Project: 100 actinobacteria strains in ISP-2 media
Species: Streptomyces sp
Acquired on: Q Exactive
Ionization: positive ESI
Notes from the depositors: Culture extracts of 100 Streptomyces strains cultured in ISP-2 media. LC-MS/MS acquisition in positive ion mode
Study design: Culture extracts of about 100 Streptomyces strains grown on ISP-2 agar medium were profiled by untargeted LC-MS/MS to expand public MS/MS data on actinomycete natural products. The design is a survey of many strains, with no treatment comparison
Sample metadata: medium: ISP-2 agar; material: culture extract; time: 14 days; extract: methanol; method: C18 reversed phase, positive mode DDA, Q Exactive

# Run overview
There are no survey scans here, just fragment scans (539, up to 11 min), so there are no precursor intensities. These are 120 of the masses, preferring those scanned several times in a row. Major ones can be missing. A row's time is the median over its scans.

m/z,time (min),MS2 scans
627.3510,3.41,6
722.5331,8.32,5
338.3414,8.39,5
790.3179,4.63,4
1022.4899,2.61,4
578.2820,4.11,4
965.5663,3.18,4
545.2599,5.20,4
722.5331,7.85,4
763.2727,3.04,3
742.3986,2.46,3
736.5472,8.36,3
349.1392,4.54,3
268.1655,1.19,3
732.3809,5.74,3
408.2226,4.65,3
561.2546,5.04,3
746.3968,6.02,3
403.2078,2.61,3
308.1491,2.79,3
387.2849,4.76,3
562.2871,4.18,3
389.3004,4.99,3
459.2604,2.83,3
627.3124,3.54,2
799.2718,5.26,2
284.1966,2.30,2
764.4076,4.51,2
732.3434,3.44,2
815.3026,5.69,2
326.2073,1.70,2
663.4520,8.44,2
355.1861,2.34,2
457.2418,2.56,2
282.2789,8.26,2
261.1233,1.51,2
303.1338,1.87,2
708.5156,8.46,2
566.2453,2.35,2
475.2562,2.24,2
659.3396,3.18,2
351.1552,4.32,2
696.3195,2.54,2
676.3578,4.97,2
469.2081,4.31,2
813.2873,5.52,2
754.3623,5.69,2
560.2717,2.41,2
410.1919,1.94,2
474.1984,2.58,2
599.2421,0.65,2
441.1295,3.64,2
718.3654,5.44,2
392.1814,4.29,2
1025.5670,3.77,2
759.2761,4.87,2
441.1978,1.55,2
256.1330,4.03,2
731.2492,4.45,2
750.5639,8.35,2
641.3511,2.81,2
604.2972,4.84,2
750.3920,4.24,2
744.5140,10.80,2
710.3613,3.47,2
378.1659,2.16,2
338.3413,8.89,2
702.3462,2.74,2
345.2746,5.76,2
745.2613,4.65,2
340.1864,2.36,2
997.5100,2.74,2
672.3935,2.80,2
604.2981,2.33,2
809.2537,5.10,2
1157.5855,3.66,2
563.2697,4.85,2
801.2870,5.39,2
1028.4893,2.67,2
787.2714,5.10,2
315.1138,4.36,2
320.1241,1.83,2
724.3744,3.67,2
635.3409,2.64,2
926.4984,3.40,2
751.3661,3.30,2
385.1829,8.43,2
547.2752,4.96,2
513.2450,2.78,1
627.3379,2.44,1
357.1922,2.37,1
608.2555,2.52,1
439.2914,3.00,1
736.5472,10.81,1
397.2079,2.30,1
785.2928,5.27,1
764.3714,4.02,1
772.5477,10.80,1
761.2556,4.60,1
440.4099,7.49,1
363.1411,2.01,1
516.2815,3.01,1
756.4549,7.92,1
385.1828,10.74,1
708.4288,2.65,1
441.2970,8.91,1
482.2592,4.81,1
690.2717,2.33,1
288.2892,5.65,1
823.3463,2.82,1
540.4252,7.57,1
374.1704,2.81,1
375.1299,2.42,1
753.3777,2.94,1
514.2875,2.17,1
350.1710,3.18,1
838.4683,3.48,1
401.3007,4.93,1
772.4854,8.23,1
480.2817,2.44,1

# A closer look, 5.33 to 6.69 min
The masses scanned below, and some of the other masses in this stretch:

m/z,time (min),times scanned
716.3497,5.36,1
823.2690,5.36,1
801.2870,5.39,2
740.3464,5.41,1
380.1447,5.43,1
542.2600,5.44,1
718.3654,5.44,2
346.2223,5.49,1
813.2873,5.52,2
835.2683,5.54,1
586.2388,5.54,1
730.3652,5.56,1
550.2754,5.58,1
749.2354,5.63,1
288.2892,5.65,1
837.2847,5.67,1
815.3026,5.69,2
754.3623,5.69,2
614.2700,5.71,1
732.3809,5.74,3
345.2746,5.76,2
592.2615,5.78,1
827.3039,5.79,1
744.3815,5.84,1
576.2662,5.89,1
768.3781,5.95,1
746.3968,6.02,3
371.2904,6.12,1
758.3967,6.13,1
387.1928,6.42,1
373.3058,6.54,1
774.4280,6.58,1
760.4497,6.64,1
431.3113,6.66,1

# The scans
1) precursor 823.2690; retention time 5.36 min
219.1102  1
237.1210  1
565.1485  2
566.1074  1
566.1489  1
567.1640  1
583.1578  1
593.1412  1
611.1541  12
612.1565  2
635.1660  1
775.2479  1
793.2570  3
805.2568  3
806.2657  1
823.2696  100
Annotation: Losses from the precursor: H2O to 805.2568, CH2O to 793.2570.

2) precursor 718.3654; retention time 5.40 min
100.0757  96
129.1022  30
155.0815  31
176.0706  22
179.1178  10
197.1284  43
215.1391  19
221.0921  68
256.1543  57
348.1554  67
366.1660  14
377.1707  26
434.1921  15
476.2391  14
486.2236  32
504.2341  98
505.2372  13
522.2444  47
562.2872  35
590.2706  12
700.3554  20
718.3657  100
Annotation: Ion C35H52N5O11+, likely [M+H]+ of C35H51N5O11; structure open. Confidence 0.99.
Peaks:
100.0757 = C5H10NO+
129.1022 = C6H13N2O+
155.0815 = C7H11N2O2+
176.0706 = C10H10NO2+
179.1178 = C10H15N2O+
197.1284 = C10H17N2O2+
215.1391 = C10H19N2O3+
221.0921 = C11H13N2O3+
348.1554 = C17H22N3O5+
366.1660 = C17H24N3O6+
377.1707 = C19H25N2O6+
434.1921 = C21H28N3O7+
476.2391 = C24H34N3O7+
486.2236 = C25H32N3O7+
504.2341 = C25H34N3O8+
522.2444 = C25H36N3O9+
562.2872 = C27H40N5O8+
590.2706 = C29H40N3O10+
700.3554 = C35H50N5O10+
718.3657 = C35H52N5O11+ (precursor)

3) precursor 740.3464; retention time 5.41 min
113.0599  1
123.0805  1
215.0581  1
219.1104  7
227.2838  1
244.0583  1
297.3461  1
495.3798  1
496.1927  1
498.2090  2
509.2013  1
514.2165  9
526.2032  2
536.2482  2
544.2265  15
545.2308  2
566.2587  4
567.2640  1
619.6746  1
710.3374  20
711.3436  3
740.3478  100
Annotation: Elutes with scan 2, and together they fit one molecule, C35H51N5O11, as [M+H]+ there and [M+Na]+ here. That would make the ion C35H51N5NaO11+.
Peaks:
113.0599 = C6H9O2+
123.0805 = C8H11O+
219.1104 = C10H16N2NaO2+
710.3374 = C34H49N5NaO10+
740.3478 = C35H51N5NaO11+ (precursor)

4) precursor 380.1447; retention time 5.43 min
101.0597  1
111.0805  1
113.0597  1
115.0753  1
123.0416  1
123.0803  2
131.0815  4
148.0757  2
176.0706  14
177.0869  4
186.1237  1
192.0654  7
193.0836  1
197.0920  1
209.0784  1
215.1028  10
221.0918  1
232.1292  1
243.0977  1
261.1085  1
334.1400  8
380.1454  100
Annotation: Ion C17H22N3O7+, likely [M+H]+ of C17H21N3O7; structure open. Confidence 0.76.
Peaks:
101.0597 = C5H9O2+
111.0805 = C7H11O+
113.0597 = C6H9O2+
115.0753 = C6H11O2+
123.0803 = C8H11O+
131.0815 = C5H11N2O2+
148.0757 = C9H10NO+
176.0706 = C10H10NO2+
177.0869 = C6H13N2O4+
186.1237 = C8H16N3O2+
192.0654 = C10H10NO3+
197.0920 = C9H13N2O3+
215.1028 = C9H15N2O4+
221.0918 = C11H13N2O3+
232.1292 = C9H18N3O4+
243.0977 = C10H15N2O5+
261.1085 = C10H17N2O6+
334.1400 = C16H20N3O5+
380.1454 = C17H22N3O7+ (precursor)

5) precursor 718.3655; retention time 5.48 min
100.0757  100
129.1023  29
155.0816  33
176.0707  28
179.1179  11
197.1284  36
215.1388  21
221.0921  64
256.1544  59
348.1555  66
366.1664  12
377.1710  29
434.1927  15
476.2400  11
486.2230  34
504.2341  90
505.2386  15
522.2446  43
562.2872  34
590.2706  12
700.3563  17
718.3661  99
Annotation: Ion C35H52N5O11+, likely [M+H]+ of C35H51N5O11; structure open. Confidence 0.99.
Peaks:
100.0757 = C5H10NO+
129.1023 = C6H13N2O+
155.0816 = C7H11N2O2+
176.0707 = C10H10NO2+
179.1179 = C10H15N2O+
197.1284 = C10H17N2O2+
215.1388 = C10H19N2O3+
221.0921 = C11H13N2O3+
348.1555 = C17H22N3O5+
366.1664 = C17H24N3O6+
377.1710 = C19H25N2O6+
434.1927 = C21H28N3O7+
476.2400 = C24H34N3O7+
486.2230 = C25H32N3O7+
504.2341 = C25H34N3O8+
522.2446 = C25H36N3O9+
562.2872 = C27H40N5O8+
590.2706 = C29H40N3O10+
700.3563 = C35H50N5O10+
718.3661 = C35H52N5O11+ (precursor)

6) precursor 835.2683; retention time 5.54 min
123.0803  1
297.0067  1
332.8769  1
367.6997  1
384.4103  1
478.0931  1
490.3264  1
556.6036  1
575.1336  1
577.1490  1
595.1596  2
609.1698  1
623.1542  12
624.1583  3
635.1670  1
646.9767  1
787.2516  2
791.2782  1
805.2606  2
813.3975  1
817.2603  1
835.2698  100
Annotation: Losses from the precursor: H2O to 817.2603, CH2O to 805.2606, CO2 to 791.2782.

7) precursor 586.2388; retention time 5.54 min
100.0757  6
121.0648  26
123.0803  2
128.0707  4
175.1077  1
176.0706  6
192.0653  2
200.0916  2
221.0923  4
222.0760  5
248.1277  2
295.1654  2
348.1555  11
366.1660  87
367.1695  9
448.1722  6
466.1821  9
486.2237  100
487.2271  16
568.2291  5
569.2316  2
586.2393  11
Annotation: Formula candidates: C29H36N3O10+, score 0.39. Fragments with one fitting formula: 121.0648 C8H9O+, 100.0757 C5H10NO+.

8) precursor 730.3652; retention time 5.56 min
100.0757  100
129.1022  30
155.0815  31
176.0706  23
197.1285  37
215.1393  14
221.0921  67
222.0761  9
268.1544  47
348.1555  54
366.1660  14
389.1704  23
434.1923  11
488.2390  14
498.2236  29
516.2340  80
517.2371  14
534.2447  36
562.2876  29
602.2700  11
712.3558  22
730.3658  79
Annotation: Losses from the precursor: H2O to 712.3558. Fragments with one fitting formula: 155.0815 C7H11N2O2+.

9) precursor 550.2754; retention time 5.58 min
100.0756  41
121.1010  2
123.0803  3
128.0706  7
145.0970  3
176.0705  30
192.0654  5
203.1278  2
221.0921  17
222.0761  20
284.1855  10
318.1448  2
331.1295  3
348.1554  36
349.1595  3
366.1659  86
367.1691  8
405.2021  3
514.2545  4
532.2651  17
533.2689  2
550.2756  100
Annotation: Ion C27H40N3O9+, likely [M+H]+ of C27H39N3O9; structure open. Confidence 0.98.
Candidates for C27H39N3O9 [M+H]+, with the chance of each:
CC1OC(c2ccccc2O)=NC1C(=O)NC(CCCCN(O)C(=O)CCCCCCCCC(=O)O)C(=O)O (in silico) 8%
CC1(C(=O)NC(CCCCN(O)C(=O)CCCCCCCCC(=O)O)C(=O)O)COC(c2ccccc2O)=N1 (in silico) 5%
not listed 87%
Peaks:
100.0756 = C5H10NO+
128.0706 = C6H10NO2+
176.0705 = C10H10NO2+
192.0654 = C10H10NO3+
221.0921 = C11H13N2O3+
222.0761 = C11H12NO4+
284.1855 = C15H26NO4+
348.1554 = C17H22N3O5+
366.1659 = C17H24N3O6+
514.2545 = C27H36N3O7+
532.2651 = C27H38N3O8+
550.2756 = C27H40N3O9+ (precursor)

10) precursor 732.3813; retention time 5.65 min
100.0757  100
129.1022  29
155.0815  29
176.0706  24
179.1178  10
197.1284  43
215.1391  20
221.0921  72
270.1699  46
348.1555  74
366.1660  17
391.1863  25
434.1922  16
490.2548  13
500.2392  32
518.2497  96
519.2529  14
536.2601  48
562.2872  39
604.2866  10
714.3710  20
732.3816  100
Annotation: Ion C36H54N5O11+, likely [M+H]+ of C36H53N5O11; structure open. A better scan would help confirm this. Confidence 0.75.
Peaks:
100.0757 = C5H10NO+
129.1022 = C6H13N2O+
155.0815 = C7H11N2O2+
176.0706 = C10H10NO2+
179.1178 = C10H15N2O+
197.1284 = C10H17N2O2+
215.1391 = C10H19N2O3+
221.0921 = C11H13N2O3+
348.1555 = C17H22N3O5+
366.1660 = C17H24N3O6+
391.1863 = C20H27N2O6+
434.1922 = C21H28N3O7+
490.2548 = C25H36N3O7+
500.2392 = C26H34N3O7+
518.2497 = C26H36N3O8+
536.2601 = C26H38N3O9+
562.2872 = C27H40N5O8+
604.2866 = C30H42N3O10+
714.3710 = C36H52N5O10+
732.3816 = C36H54N5O11+ (precursor)

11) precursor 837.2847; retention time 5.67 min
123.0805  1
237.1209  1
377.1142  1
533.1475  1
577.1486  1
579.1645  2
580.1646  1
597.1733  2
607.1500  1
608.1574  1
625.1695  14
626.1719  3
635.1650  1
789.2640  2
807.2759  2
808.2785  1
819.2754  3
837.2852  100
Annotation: Losses from the precursor: H2O to 819.2754, CH2O to 807.2759.

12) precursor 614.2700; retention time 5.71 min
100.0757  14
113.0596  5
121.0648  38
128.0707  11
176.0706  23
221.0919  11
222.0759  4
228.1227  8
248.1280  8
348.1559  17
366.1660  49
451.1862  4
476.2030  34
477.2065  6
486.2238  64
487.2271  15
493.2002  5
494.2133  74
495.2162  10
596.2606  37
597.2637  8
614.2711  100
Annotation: Formula candidates: C31H40N3O10+, score 0.18. Losses from the precursor: H2O to 596.2606. Fragments with one fitting formula: 128.0707 C6H10NO2+.

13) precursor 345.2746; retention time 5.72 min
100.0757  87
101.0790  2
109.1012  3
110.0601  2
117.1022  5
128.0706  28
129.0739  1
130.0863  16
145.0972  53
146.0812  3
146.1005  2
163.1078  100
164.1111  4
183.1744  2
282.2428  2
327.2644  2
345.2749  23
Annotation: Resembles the [M+H]+ spectrum of Lys-C12:0 (CCCCCCCCCCCC(=O)NC(CCCCN)C(=O)O, m/z 329.2799); the precursor differs by +O. Formula C18H36N2O4, [M+H]+. Suggests an extra oxygen (hydroxylated or oxidized form). The scaffold is a hypothesis.
Peaks:
100.0757 = C5H10NO+
109.1012 = C8H13+
117.1022 = C5H13N2O+
128.0706 = C6H10NO2+
130.0863 = C6H12NO2+
145.0972 = C6H13N2O2+
146.0812 = C6H12NO3+
163.1078 = C6H15N2O3+
282.2428 = C17H32NO2+
327.2644 = C18H35N2O3+
345.2749 = C18H37N2O4+ (precursor)

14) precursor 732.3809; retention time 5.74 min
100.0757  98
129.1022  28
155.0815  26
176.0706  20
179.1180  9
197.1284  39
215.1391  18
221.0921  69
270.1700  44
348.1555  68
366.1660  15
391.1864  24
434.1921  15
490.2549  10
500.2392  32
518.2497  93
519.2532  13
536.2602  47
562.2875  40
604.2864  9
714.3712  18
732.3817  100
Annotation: Ion C36H54N5O11+, likely [M+H]+ of C36H53N5O11; structure open. A better scan would help confirm this. Confidence 0.75.
Peaks:
100.0757 = C5H10NO+
129.1022 = C6H13N2O+
155.0815 = C7H11N2O2+
176.0706 = C10H10NO2+
179.1180 = C10H15N2O+
197.1284 = C10H17N2O2+
215.1391 = C10H19N2O3+
221.0921 = C11H13N2O3+
348.1555 = C17H22N3O5+
366.1660 = C17H24N3O6+
391.1864 = C20H27N2O6+
434.1921 = C21H28N3O7+
490.2549 = C25H36N3O7+
500.2392 = C26H34N3O7+
518.2497 = C26H36N3O8+
536.2602 = C26H38N3O9+
562.2875 = C27H40N5O8+
604.2864 = C30H42N3O10+
714.3712 = C36H52N5O10+
732.3817 = C36H54N5O11+ (precursor)

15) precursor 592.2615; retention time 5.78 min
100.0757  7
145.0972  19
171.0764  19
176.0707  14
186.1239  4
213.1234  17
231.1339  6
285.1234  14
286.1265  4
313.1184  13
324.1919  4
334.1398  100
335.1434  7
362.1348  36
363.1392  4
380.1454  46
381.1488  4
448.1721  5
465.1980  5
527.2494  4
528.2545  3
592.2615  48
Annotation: Fragments with one fitting formula: 171.0764 C7H11N2O3+, 145.0972 C6H13N2O2+.

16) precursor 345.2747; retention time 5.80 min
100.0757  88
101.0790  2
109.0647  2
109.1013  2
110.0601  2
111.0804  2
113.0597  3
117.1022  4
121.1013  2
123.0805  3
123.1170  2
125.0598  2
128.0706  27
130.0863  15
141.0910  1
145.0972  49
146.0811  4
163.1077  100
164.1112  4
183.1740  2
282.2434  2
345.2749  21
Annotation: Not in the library, but it fragments like Lys-C12:0 (CCCCCCCCCCCC(=O)NC(CCCCN)C(=O)O) offset by +15.9949 = +O. So [M+H]+ of C18H36N2O4. Probably an extra oxygen (hydroxylated or oxidized form); the site is not known. The formula is firmer than the structure.
Peaks:
100.0757 = C5H10NO+
109.1013 = C8H13+
111.0804 = C7H11O+
117.1022 = C5H13N2O+
128.0706 = C6H10NO2+
130.0863 = C6H12NO2+
145.0972 = C6H13N2O2+
146.0811 = C6H12NO3+
163.1077 = C6H15N2O3+
282.2434 = C17H32NO2+
345.2749 = C18H37N2O4+ (precursor)

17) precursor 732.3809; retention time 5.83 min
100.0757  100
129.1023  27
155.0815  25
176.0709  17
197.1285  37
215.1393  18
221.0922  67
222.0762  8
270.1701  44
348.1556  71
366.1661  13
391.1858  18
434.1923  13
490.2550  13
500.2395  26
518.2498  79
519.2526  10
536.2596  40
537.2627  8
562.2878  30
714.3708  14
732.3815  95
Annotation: Ion C36H54N5O11+, likely [M+H]+ of C36H53N5O11; structure open. Confidence 0.84. Class: Carboxylic acids and derivatives. A better scan would help confirm this.
Peaks:
100.0757 = C5H10NO+
129.1023 = C6H13N2O+
155.0815 = C7H11N2O2+
176.0709 = C10H10NO2+
197.1285 = C10H17N2O2+
215.1393 = C10H19N2O3+
221.0922 = C11H13N2O3+
348.1556 = C17H22N3O5+
366.1661 = C17H24N3O6+
391.1858 = C20H27N2O6+
434.1923 = C21H28N3O7+
490.2550 = C25H36N3O7+
500.2395 = C26H34N3O7+
518.2498 = C26H36N3O8+
536.2596 = C26H38N3O9+
562.2878 = C27H40N5O8+
714.3708 = C36H52N5O10+
732.3815 = C36H54N5O11+ (precursor)

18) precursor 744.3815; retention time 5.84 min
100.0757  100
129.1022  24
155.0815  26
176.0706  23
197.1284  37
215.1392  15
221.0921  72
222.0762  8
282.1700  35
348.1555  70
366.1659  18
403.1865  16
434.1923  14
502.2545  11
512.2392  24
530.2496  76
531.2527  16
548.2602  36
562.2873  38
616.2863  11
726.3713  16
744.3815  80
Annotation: Losses from the precursor: H2O to 726.3713.

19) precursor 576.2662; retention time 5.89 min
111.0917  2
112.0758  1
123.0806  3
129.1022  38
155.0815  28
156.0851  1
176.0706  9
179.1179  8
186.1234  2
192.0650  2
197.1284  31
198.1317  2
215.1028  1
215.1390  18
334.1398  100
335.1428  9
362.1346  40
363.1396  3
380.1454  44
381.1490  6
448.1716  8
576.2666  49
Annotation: Ion C27H38N5O9+, likely [M+H]+ of C27H37N5O9; structure open. Confidence 0.91.
Peaks:
129.1022 = C6H13N2O+
155.0815 = C7H11N2O2+
176.0706 = C10H10NO2+
179.1179 = C10H15N2O+
197.1284 = C10H17N2O2+
215.1390 = C10H19N2O3+
334.1398 = C16H20N3O5+
362.1346 = C17H20N3O6+
380.1454 = C17H22N3O7+
448.1716 = C21H26N3O8+
576.2666 = C27H38N5O9+ (precursor)

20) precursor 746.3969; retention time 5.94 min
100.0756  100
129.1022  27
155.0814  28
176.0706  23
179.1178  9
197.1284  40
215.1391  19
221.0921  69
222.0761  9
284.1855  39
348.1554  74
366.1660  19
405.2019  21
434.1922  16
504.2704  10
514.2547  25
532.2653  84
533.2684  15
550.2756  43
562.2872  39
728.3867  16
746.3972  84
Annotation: Ion C37H56N5O11+, likely [M+H]+ of C37H55N5O11; structure open. Confidence 0.98.
Peaks:
100.0756 = C5H10NO+
129.1022 = C6H13N2O+
155.0814 = C7H11N2O2+
176.0706 = C10H10NO2+
179.1178 = C10H15N2O+
197.1284 = C10H17N2O2+
215.1391 = C10H19N2O3+
221.0921 = C11H13N2O3+
222.0761 = C11H12NO4+
348.1554 = C17H22N3O5+
366.1660 = C17H24N3O6+
405.2019 = C21H29N2O6+
434.1922 = C21H28N3O7+
504.2704 = C26H38N3O7+
514.2547 = C27H36N3O7+
532.2653 = C27H38N3O8+
550.2756 = C27H40N3O9+
562.2872 = C27H40N5O8+
728.3867 = C37H54N5O10+
746.3972 = C37H56N5O11+ (precursor)

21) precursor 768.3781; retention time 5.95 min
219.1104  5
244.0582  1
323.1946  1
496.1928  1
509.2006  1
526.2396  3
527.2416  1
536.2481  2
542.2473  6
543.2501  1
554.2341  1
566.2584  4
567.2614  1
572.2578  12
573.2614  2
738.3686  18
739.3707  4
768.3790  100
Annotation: Comes out with scan 20, and the two masses fit one molecule, C37H55N5O11, as [M+H]+ there and [M+Na]+ here. The ion is then C37H55N5NaO11+.
Peaks:
219.1104 = C10H16N2NaO2+
323.1946 = C15H28N2NaO4+
738.3686 = C36H53N5NaO10+
768.3790 = C37H55N5NaO11+ (precursor)

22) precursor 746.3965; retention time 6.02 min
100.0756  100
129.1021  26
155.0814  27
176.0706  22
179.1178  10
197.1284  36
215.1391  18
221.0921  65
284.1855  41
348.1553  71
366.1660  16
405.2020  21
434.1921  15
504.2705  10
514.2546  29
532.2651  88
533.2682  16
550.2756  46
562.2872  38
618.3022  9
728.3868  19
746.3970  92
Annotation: Ion C37H56N5O11+, likely [M+H]+ of C37H55N5O11; structure open. Confidence 0.98.
Peaks:
100.0756 = C5H10NO+
129.1021 = C6H13N2O+
155.0814 = C7H11N2O2+
176.0706 = C10H10NO2+
179.1178 = C10H15N2O+
197.1284 = C10H17N2O2+
215.1391 = C10H19N2O3+
221.0921 = C11H13N2O3+
348.1553 = C17H22N3O5+
366.1660 = C17H24N3O6+
405.2020 = C21H29N2O6+
434.1921 = C21H28N3O7+
504.2705 = C26H38N3O7+
514.2546 = C27H36N3O7+
532.2651 = C27H38N3O8+
550.2756 = C27H40N3O9+
562.2872 = C27H40N5O8+
618.3022 = C31H44N3O10+
728.3868 = C37H54N5O10+
746.3970 = C37H56N5O11+ (precursor)

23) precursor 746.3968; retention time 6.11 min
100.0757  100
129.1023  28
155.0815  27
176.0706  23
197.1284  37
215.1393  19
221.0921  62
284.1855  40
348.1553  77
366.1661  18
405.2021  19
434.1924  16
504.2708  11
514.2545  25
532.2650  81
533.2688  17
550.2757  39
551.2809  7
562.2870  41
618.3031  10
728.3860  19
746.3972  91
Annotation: Ion C37H56N5O11+, likely [M+H]+ of C37H55N5O11; structure open. Confidence 0.98.
Peaks:
100.0757 = C5H10NO+
129.1023 = C6H13N2O+
155.0815 = C7H11N2O2+
176.0706 = C10H10NO2+
197.1284 = C10H17N2O2+
215.1393 = C10H19N2O3+
221.0921 = C11H13N2O3+
348.1553 = C17H22N3O5+
366.1661 = C17H24N3O6+
405.2021 = C21H29N2O6+
434.1924 = C21H28N3O7+
504.2708 = C26H38N3O7+
514.2545 = C27H36N3O7+
532.2650 = C27H38N3O8+
550.2757 = C27H40N3O9+
562.2870 = C27H40N5O8+
728.3860 = C37H54N5O10+
746.3972 = C37H56N5O11+ (precursor)

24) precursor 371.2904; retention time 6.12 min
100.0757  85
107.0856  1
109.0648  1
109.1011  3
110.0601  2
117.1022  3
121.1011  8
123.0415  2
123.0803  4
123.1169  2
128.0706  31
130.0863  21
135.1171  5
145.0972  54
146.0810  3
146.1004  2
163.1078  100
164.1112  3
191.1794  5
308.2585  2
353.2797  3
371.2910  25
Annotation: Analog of FA 14:1 amide of lysine; mass difference +15.9949, +O. That gives C20H38N2O4 ([M+H]+). Treat the relationship as a lead only.
Peaks:
100.0757 = C5H10NO+
107.0856 = C8H11+
109.0648 = C7H9O+
109.1011 = C8H13+
117.1022 = C5H13N2O+
121.1011 = C9H13+
123.0803 = C8H11O+
123.1169 = C9H15+
128.0706 = C6H10NO2+
130.0863 = C6H12NO2+
135.1171 = C10H15+
145.0972 = C6H13N2O2+
146.0810 = C6H12NO3+
163.1078 = C6H15N2O3+
191.1794 = C14H23+
308.2585 = C19H34NO2+
371.2910 = C20H39N2O4+ (precursor)

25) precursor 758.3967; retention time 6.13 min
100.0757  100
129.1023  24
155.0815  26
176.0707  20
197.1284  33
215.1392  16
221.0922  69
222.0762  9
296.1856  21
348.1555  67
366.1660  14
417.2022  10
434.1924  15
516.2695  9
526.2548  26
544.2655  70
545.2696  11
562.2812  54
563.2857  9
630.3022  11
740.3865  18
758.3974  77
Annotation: Formula candidates: C38H56N5O11+, score 0.14. Losses from the precursor: H2O to 740.3865. Fragments with one fitting formula: 129.1023 C6H13N2O+.

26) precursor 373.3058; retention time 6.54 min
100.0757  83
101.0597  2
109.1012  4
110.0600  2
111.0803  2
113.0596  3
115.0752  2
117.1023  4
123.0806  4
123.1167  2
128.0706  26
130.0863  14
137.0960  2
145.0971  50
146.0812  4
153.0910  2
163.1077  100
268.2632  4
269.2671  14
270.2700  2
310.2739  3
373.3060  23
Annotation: Ion C20H41N2O4+, likely [M+H]+ of C20H40N2O4; structure open. Confidence 0.99.
Peaks:
100.0757 = C5H10NO+
128.0706 = C6H10NO2+
130.0863 = C6H12NO2+
145.0971 = C6H13N2O2+
163.1077 = C6H15N2O3+
373.3060 = C20H41N2O4+ (precursor)

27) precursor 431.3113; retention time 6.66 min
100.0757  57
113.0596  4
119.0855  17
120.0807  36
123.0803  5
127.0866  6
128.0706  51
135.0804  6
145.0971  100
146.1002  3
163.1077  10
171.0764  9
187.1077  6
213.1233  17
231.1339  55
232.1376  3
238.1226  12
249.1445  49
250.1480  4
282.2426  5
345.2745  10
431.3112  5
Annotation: Tentative composition C22H43N2O6+. Confidence 0.60.
Peaks:
100.0757 = C5H10NO+
119.0855 = C9H11+
120.0807 = C8H10N+
123.0803 = C8H11O+
127.0866 = C6H11N2O+
128.0706 = C6H10NO2+
135.0804 = C9H11O+
145.0971 = C6H13N2O2+
163.1077 = C6H15N2O3+
171.0764 = C7H11N2O3+
187.1077 = C8H15N2O3+
213.1233 = C10H17N2O3+
231.1339 = C10H19N2O4+
249.1445 = C10H21N2O5+
282.2426 = C17H32NO2+
345.2745 = C18H37N2O4+
431.3112 = C22H43N2O6+ (precursor)

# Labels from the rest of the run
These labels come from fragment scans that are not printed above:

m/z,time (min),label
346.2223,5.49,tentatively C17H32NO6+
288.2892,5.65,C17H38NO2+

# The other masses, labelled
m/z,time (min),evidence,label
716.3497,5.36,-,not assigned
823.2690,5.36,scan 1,not assigned
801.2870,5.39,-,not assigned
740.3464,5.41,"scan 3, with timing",probably [M+Na]+ of the molecule that gives 718.3654 (C35H51N5O11)
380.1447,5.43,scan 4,probably C17H21N3O7 [M+H]+
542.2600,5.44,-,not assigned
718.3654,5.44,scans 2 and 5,probably C35H51N5O11 [M+H]+
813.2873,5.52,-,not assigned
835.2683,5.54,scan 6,not assigned
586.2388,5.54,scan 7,not assigned
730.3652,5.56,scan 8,not assigned
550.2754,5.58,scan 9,probably C27H39N3O9 [M+H]+
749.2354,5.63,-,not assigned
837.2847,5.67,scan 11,not assigned
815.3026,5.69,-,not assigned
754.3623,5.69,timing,probably [M+Na]+ of the molecule that gives 732.3809 (C36H53N5O11)
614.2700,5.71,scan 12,not assigned
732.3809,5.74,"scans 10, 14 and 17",probably C36H53N5O11 [M+H]+
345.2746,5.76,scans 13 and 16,probably C18H36N2O4 [M+H]+
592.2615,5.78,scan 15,not assigned
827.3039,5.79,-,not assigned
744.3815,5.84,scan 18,not assigned
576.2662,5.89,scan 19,probably C27H37N5O9 [M+H]+
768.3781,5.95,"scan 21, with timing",probably [M+Na]+ of the molecule that gives 746.3968 (C37H55N5O11)
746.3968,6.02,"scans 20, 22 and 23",probably C37H55N5O11 [M+H]+
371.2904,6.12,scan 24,probably C20H38N2O4 [M+H]+
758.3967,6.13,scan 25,not assigned
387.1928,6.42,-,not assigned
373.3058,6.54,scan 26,probably C20H40N2O4 [M+H]+
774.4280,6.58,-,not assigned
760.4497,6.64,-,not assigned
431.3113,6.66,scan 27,tentatively C22H43N2O6+

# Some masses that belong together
- At 5.44 min, 2 masses probably come from one molecule, C35H51N5O11: 718.3654 [M+H]+ and 740.3464 [M+Na]+.
- At 5.74 min, 2 masses probably come from one molecule, C36H53N5O11: 732.3809 [M+H]+ and 754.3623 [M+Na]+.
- At 6.02 min, 2 masses probably come from one molecule, C37H55N5O11: 746.3968 [M+H]+ and 768.3781 [M+Na]+.